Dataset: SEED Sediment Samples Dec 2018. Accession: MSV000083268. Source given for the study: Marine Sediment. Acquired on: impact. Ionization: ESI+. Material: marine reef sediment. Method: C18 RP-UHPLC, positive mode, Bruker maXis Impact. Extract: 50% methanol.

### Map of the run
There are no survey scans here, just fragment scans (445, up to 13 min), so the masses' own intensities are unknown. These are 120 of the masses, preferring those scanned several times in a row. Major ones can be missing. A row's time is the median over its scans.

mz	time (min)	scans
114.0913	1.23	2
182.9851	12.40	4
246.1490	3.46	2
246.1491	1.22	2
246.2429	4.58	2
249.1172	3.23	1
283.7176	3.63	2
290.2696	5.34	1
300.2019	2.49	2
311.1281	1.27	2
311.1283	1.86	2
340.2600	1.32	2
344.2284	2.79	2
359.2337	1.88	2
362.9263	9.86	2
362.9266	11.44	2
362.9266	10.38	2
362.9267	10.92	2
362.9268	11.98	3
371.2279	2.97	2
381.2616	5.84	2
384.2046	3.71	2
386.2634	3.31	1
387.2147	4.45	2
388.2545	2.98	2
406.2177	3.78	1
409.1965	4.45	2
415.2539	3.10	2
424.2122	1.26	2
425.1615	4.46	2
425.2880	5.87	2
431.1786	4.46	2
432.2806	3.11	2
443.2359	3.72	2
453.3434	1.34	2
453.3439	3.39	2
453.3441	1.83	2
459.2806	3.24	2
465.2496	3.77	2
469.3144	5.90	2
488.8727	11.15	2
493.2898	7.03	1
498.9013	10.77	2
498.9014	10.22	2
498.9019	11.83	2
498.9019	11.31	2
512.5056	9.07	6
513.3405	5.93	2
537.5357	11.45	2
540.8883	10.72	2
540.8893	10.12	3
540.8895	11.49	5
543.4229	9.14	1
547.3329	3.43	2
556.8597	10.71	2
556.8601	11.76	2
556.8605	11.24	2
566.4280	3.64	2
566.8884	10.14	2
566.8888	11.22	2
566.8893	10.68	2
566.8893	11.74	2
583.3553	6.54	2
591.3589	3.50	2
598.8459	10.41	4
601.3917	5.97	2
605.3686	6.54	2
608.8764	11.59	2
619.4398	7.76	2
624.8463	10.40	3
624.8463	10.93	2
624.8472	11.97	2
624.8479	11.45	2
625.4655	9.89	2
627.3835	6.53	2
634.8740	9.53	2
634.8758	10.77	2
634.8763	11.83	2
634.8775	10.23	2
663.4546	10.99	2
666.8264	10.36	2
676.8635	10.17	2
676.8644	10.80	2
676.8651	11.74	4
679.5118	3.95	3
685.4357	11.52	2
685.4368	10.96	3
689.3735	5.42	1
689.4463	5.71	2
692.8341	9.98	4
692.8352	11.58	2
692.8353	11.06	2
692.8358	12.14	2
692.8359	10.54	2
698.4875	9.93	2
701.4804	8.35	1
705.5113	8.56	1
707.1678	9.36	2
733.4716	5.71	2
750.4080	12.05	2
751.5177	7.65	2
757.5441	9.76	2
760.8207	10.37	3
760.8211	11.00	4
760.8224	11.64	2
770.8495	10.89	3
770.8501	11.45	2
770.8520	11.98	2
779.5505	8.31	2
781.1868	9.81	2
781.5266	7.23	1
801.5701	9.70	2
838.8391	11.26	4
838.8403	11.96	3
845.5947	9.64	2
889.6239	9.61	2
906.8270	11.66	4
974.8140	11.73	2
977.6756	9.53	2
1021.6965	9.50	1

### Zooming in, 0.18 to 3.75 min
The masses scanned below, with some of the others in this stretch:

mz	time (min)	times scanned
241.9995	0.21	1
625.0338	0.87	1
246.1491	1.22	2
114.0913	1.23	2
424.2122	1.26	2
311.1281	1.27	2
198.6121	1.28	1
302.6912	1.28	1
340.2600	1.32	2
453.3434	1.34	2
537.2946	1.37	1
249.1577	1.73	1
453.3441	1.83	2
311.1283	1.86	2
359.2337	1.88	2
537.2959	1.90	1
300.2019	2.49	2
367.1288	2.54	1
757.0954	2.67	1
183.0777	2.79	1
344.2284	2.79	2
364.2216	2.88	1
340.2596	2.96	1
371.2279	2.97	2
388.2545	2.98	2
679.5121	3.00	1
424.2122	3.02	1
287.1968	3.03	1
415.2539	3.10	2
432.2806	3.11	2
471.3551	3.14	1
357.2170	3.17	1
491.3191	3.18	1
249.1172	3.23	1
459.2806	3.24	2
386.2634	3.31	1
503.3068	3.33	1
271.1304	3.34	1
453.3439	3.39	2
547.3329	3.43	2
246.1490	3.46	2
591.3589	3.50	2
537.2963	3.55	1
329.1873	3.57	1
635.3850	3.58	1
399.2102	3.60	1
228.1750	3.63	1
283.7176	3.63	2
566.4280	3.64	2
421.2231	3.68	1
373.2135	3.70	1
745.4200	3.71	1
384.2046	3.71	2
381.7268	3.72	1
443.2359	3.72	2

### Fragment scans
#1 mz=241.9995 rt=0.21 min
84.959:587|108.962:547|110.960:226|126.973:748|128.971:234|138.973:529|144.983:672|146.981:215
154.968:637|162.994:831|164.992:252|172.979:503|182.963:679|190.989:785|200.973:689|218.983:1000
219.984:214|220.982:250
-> Likely inorganic or metal-containing ion. (p = 0.80)

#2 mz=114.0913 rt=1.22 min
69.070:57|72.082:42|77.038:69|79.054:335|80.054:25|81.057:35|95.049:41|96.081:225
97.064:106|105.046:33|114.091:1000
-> [M+H]+ of C6H11NO; best candidate, uncertain: Caprolactam, OC1=NCCCCC1. (p = 0.69).
Chance of each structure for C6H11NO [M+H]+:
Caprolactam, OC1=NCCCCC1: 0.69
not listed: 0.31
Assigned peaks:
114.091: C6H12NO+ precursor
97.064: C6H9O+ loss of NH3
96.081: C6H10N+ loss of H2O
79.054: C6H7+ loss of H2O + NH3
69.070: C5H9+ loss of CH3NO

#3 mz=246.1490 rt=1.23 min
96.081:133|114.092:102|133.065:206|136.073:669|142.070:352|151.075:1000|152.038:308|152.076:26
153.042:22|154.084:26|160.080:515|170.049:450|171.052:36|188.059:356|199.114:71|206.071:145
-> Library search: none. No formula scored well.

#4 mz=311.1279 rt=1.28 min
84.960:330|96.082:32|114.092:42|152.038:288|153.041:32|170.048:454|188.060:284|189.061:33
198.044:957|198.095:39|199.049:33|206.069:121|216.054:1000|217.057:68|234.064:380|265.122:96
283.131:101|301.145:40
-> Probably not a sample metabolite as such: calcium adduct ion, CaC13H23N2O4+. (p = 0.59)

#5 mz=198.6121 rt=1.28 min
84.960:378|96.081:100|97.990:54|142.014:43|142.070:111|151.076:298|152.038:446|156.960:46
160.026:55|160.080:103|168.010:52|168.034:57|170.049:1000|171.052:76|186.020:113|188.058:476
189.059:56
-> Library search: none. No formula scored well.

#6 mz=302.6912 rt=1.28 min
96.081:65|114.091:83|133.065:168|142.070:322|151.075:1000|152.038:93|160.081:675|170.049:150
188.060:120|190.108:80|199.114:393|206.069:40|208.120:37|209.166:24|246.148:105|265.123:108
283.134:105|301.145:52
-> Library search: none. No formula scored well.

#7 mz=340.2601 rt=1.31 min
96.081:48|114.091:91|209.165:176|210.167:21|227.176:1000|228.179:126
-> Tentative composition C18H34N3O3+. (p = 0.66).
Chance of each structure for C18H33N3O3 [M+H]+:
O=C1CCCCCNC(=O)CCCCCNC(=O)CCCCCN1: 0.45
not listed: 0.55
Assigned peaks:
227.176: C12H23N2O2+
209.165: C12H21N2O+
114.091: C6H12NO+
96.081: C6H10N+

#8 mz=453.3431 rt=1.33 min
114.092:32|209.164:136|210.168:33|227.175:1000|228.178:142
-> Tentative composition C24H45N4O4+. (p = 0.74).
Assigned peaks:
227.175: C12H23N2O2+
209.164: C12H21N2O+

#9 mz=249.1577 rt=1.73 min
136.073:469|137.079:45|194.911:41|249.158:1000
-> Composition C12H22N2NaO2+; not identified further. (p = 0.98).
Assigned peaks:
249.158: C12H22N2NaO2+ precursor
136.073: C6H11NNaO+

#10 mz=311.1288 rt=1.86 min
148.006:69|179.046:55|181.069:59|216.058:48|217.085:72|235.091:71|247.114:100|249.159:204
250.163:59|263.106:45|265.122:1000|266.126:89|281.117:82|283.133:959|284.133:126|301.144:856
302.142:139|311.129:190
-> Tentative composition C19H19O4+. (p = 0.88).
Assigned peaks:
311.129: C19H19O4+ precursor
283.133: C18H19O3+ loss of CO
281.117: C18H17O3+ loss of CH2O
265.122: C18H17O2+ loss of CH2O2
263.106: C18H15O2+ loss of CH4O2
217.085: C13H13O3+ loss of C6H6O

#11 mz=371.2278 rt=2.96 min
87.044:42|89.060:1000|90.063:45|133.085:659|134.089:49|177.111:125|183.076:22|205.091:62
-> Best structure, with high confidence: Octaethylene glycol, OCCOCCOCCOCCOCCOCCOCCOCCO (C16H34O9, [M+H]+). (p = 0.92). Likely class: Organooxygen compounds.
Chance of each structure for C16H34O9 [M+H]+:
Octaethylene glycol, OCCOCCOCCOCCOCCOCCOCCOCCO: 0.92
not listed: 0.08
Assigned peaks:
177.111: C8H17O4+ (piece *CCOCCOCCOCCO)
133.085: C6H13O3+ (piece *CCOCCOCCO)
89.060: C4H9O2+ (piece *CCOCCO)
87.044: C4H7O2+

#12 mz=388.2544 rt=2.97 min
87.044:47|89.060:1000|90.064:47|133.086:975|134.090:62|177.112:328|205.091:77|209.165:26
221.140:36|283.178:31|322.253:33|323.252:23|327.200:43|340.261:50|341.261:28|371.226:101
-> Comes out with scan 11, and the two masses fit one molecule, C16H34O9, as [M+H]+ there and [M+NH4]+ here. Likely Octaethylene glycol, OCCOCCOCCOCCOCCOCCOCCOCCO (C16H34O9, [M+NH4]+). (p = 0.88). Likely class: Organooxygen compounds.
Chance of each structure for C16H34O9 [M+NH4]+:
Octaethylene glycol, OCCOCCOCCOCCOCCOCCOCCOCCO: 0.88
not listed: 0.12
Assigned peaks:
371.226: C16H35O9+ loss of NH3
177.112: C8H17O4+ (piece *CCOCCOCCOCCO)
133.086: C6H13O3+ (piece *CCOCCOCCO)
89.060: C4H9O2+ (piece *CCOCCO)
87.044: C4H7O2+

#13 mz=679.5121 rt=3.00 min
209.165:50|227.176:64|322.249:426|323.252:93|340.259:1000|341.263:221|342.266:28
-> Tentative composition C36H67N6O6+. (p = 0.81).
Assigned peaks:
340.259: C18H34N3O3+
322.249: C18H32N3O2+
227.176: C12H23N2O2+
209.165: C12H21N2O+

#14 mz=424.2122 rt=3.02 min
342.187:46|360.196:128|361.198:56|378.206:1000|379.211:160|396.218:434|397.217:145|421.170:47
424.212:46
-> Tentative composition C25H30NO5+. (p = 0.63).
Assigned peaks:
424.212: C25H30NO5+ precursor
378.206: C24H28NO3+ loss of CH2O2
360.196: C24H26NO2+ loss of CH2O2 + H2O

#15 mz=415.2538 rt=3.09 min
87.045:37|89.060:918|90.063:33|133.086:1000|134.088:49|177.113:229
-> [M+H]+ of Nonaethylene glycol (C18H38O10); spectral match. OCCOCCOCCOCCOCCOCCOCCOCCOCCO. Compound class: Organic oxygen compounds > Organooxygen compounds.
Assigned peaks:
177.113: C8H17O4+ (piece *CCOCCOCCOCCO)
133.086: C6H13O3+ (piece *CCOCCOCCO)
89.060: C4H9O2+ (piece *CCOCCO)
87.045: C4H7O2+

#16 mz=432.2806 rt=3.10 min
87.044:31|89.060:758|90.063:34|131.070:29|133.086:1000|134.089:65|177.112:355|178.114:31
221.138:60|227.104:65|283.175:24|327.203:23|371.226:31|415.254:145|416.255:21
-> Appears at about the same time as scan 15, and together they fit one molecule, C18H38O10, as [M+H]+ there and [M+NH4]+ here. Likely Nonaethylene glycol, OCCOCCOCCOCCOCCOCCOCCOCCOCCO (C18H38O10, [M+NH4]+). (p = 0.87). Likely class: Organooxygen compounds.
Chance of each structure for C18H38O10 [M+NH4]+:
Nonaethylene glycol, OCCOCCOCCOCCOCCOCCOCCOCCOCCO: 0.87
not listed: 0.13
Assigned peaks:
415.254: C18H39O10+ loss of NH3
221.138: C10H21O5+ (piece *CCOCCOCCOCCOCCO)
177.112: C8H17O4+ (piece *CCOCCOCCOCCO)
133.086: C6H13O3+ (piece *CCOCCOCCO)
89.060: C4H9O2+ (piece *CCOCCO)

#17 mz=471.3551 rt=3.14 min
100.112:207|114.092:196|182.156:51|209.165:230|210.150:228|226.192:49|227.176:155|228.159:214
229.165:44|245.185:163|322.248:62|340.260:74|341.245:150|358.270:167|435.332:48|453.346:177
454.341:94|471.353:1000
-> C24H47N4O5+; most likely C24H46N4O5 as [M+H]+. No structure assigned. (p = 0.95). Likely class: Fatty Acyls.
Assigned peaks:
471.353: C24H47N4O5+ precursor
435.332: C24H43N4O3+ loss of 2 H2O
358.270: C18H36N3O4+
341.245: C21H31N3O+•
340.260: C18H34N3O3+
322.248: C18H32N3O2+
245.185: C12H25N2O3+
228.159: C12H22NO3+
227.176: C12H23N2O2+
226.192: C12H24N3O+
209.165: C12H21N2O+
100.112: C6H14N+

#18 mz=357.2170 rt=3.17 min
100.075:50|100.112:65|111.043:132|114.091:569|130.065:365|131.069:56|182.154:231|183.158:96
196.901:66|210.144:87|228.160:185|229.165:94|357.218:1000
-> Tentative composition C21H29N2O3+. (p = 0.51).
Assigned peaks:
357.218: C21H29N2O3+ precursor
228.160: C12H22NO3+
182.154: C11H20NO+
130.065: C9H8N+
114.091: C6H12NO+
100.112: C6H14N+
100.075: C5H10NO+

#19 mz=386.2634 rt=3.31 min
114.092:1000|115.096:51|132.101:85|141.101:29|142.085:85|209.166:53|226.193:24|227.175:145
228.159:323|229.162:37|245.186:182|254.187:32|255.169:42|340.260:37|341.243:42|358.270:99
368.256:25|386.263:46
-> C19H36N3O5+; most likely C19H35N3O5 as [M+H]+. No structure assigned. (p = 0.97).
Chance of each structure for C19H35N3O5 [M+H]+:
O=CNCCCCCC(=O)NCCCCCC(=O)NCCCCCC(=O)O (in silico): 0.14
COC(=O)CCCCNC(=O)CCCCCNC(=O)CCCCCNC=O (in silico): 0.03
not listed: 0.83
Assigned peaks:
386.263: C19H36N3O5+ precursor
358.270: C18H36N3O4+ loss of CO
341.243: C18H33N2O4+ loss of CH3NO
245.186: C12H25N2O3+
228.159: C12H22NO3+
227.175: C12H23N2O2+
132.101: C6H14NO2+
114.092: C6H12NO+

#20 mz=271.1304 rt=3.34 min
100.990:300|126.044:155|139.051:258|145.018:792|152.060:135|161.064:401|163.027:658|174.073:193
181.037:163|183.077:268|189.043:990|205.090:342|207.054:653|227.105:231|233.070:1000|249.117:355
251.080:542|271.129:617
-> Probably not a sample metabolite as such: calcium adduct ion, CaC9H24N2O3Na+. (p = 0.55)

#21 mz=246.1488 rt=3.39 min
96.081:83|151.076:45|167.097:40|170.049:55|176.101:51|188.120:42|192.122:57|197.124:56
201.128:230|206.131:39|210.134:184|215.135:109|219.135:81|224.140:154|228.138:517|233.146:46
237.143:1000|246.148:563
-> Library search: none. No formula scored well. Precursor loses H2O to 228.138, CH3NO to 201.128.

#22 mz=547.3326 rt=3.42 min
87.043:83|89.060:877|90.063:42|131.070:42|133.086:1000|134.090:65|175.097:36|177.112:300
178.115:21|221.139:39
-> Likely dodecaethylene glycol, OCCOCCOCCOCCOCCOCCOCCOCCOCCOCCOCCOCCO (C24H50O13, [M+H]+). (p = 0.83). Likely class: Organooxygen compounds.
Chance of each structure for C24H50O13 [M+H]+:
dodecaethylene glycol, OCCOCCOCCOCCOCCOCCOCCOCCOCCOCCOCCOCCO: 0.83
not listed: 0.17
Assigned peaks:
177.112: C8H17O4+ (piece *CCOCCOCCOCCO)
133.086: C6H13O3+ (piece *CCOCCOCCO)
131.070: C6H11O3+
89.060: C4H9O2+ (piece *CCOCCO)
87.043: C4H7O2+

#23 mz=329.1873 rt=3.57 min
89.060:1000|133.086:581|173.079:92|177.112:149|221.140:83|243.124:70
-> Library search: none. Ranked ion formulas (unconfirmed): C17H30O4P+, score 0.15.

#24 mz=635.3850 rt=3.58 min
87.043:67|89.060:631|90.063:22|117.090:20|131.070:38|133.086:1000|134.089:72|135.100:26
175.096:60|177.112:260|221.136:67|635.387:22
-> Likely HO-PEG14-OH, OCCOCCOCCOCCOCCOCCOCCOCCOCCOCCOCCOCCOCCOCCO (C28H58O15, [M+H]+). (p = 0.82). Likely class: Organooxygen compounds.
Chance of each structure for C28H58O15 [M+H]+:
HO-PEG14-OH, OCCOCCOCCOCCOCCOCCOCCOCCOCCOCCOCCOCCOCCOCCO: 0.82
not listed: 0.18
Assigned peaks:
635.387: C28H59O15+ precursor
177.112: C8H17O4+ (piece *CCOCCOCCOCCO)
175.096: C8H15O4+
133.086: C6H13O3+ (piece *CCOCCOCCO)
89.060: C4H9O2+ (piece *CCOCCO)
87.043: C4H7O2+

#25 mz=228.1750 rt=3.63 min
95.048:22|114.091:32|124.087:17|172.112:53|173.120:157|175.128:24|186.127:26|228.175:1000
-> Composition C16H22N+; not identified further. (p = 0.99).
Assigned peaks:
228.175: C16H22N+ precursor
186.127: C13H16N+ loss of C3H6
173.120: C12H15N+•
172.112: C12H14N+ loss of C4H8

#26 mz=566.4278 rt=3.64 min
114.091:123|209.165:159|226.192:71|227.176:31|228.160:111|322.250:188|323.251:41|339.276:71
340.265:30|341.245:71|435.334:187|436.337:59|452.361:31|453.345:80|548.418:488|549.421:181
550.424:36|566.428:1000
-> C30H56N5O5+; most likely C30H55N5O5 as [M+H]+. No structure assigned. (p = 0.85).
Chance of each structure for C30H55N5O5 [M+H]+:
O=C1CCCCCNC(=O)CCCCCNC(=O)CCCCCNC(=O)CCCCCNC(=O)CCCCCN1: 0.45
not listed: 0.55
Assigned peaks:
566.428: C30H56N5O5+ precursor
548.418: C30H54N5O4+ loss of H2O
322.250: C20H34O3+•
228.160: C12H22NO3+
226.192: C12H24N3O+
209.165: C12H21N2O+
114.091: C6H12NO+

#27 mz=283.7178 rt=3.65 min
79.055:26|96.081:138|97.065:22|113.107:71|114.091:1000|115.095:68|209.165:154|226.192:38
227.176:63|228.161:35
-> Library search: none. No formula scored well.

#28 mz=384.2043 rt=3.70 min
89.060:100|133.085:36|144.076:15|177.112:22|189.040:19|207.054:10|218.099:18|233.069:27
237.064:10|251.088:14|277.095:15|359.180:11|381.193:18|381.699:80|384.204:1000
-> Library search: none. No formula scored well.

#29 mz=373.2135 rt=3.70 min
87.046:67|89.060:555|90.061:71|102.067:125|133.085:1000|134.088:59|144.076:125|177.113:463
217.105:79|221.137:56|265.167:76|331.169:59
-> Probably not a sample metabolite as such: magnesium adduct ion, MgC17H35NO4S+. (p = 0.54)

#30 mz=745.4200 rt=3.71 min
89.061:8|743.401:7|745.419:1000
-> Composition C32H66NaO17+; not identified further. Another ion of the same compound would help confirm this.

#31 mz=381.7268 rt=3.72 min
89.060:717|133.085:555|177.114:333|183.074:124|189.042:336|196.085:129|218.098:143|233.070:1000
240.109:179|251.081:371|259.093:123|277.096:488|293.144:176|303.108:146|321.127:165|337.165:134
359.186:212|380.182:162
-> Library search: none. No formula scored well.

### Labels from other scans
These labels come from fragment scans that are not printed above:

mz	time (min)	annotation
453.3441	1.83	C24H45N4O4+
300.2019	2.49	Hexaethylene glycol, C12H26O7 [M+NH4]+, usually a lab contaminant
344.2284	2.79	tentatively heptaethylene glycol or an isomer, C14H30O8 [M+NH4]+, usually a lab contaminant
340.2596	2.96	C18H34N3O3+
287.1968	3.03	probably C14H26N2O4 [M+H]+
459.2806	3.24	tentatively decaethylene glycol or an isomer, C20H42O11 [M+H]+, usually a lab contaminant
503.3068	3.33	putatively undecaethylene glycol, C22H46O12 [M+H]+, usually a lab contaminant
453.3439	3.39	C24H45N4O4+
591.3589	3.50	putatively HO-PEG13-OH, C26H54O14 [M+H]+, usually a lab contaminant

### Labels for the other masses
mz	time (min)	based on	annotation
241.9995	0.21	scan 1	probably an inorganic or metal-containing ion
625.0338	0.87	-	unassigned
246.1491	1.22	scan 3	unassigned
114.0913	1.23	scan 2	tentatively Caprolactam, C6H11NO [M+H]+, usually a lab contaminant
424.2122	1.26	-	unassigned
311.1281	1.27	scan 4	probably a calcium adduct ion
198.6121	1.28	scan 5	unassigned
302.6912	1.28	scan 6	unassigned
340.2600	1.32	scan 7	tentatively C18H34N3O3+
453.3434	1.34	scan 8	tentatively C24H45N4O4+
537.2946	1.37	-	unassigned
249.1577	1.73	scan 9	C12H22N2NaO2+
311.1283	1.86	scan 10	tentatively C19H19O4+
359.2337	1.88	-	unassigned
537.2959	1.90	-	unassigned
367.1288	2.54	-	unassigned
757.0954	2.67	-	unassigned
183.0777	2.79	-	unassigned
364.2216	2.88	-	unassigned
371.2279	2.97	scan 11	Octaethylene glycol, C16H34O9 [M+H]+, usually a lab contaminant
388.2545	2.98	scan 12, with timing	probably [M+NH4]+ of the molecule that gives 371.2279 (Octaethylene glycol), usually a lab contaminant
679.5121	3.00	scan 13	tentatively C36H67N6O6+
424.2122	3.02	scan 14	tentatively C25H30NO5+
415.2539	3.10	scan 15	putatively Nonaethylene glycol, C18H38O10 [M+H]+, usually a lab contaminant
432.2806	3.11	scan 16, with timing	probably [M+NH4]+ of the molecule that gives 415.2539 (putatively Nonaethylene glycol), usually a lab contaminant
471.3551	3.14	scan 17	probably C24H46N4O5 [M+H]+
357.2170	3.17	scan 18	tentatively C21H29N2O3+
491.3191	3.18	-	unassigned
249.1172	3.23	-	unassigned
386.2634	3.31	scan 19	probably C19H35N3O5 [M+H]+
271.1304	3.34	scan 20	probably a calcium adduct ion
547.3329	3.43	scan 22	likely dodecaethylene glycol, C24H50O13 [M+H]+, usually a lab contaminant
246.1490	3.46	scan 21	unassigned
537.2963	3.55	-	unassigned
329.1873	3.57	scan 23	unassigned
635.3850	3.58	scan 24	likely HO-PEG14-OH, C28H58O15 [M+H]+, usually a lab contaminant
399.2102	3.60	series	likely an ethoxylated polymer, in a series with steps of C2H4O
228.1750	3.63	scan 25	C16H22N+
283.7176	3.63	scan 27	unassigned
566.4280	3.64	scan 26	probably C30H55N5O5 [M+H]+
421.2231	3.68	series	likely an ethoxylated polymer, in a series with steps of C2H4O
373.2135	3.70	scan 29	probably a magnesium adduct ion
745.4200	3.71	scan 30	probably C32H66NaO17+
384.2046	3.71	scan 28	unassigned
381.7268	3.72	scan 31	unassigned
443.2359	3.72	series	likely an ethoxylated polymer, in a series with steps of C2H4O

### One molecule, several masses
- At 2.97 min, 2 masses probably come from one molecule, Octaethylene glycol (C16H34O9), usually a lab contaminant: 371.2279 [M+H]+ and 388.2545 [M+NH4]+.
- At 3.10 min, 2 masses probably come from one molecule, putatively Nonaethylene glycol (C18H38O10), usually a lab contaminant: 415.2539 [M+H]+ and 432.2806 [M+NH4]+.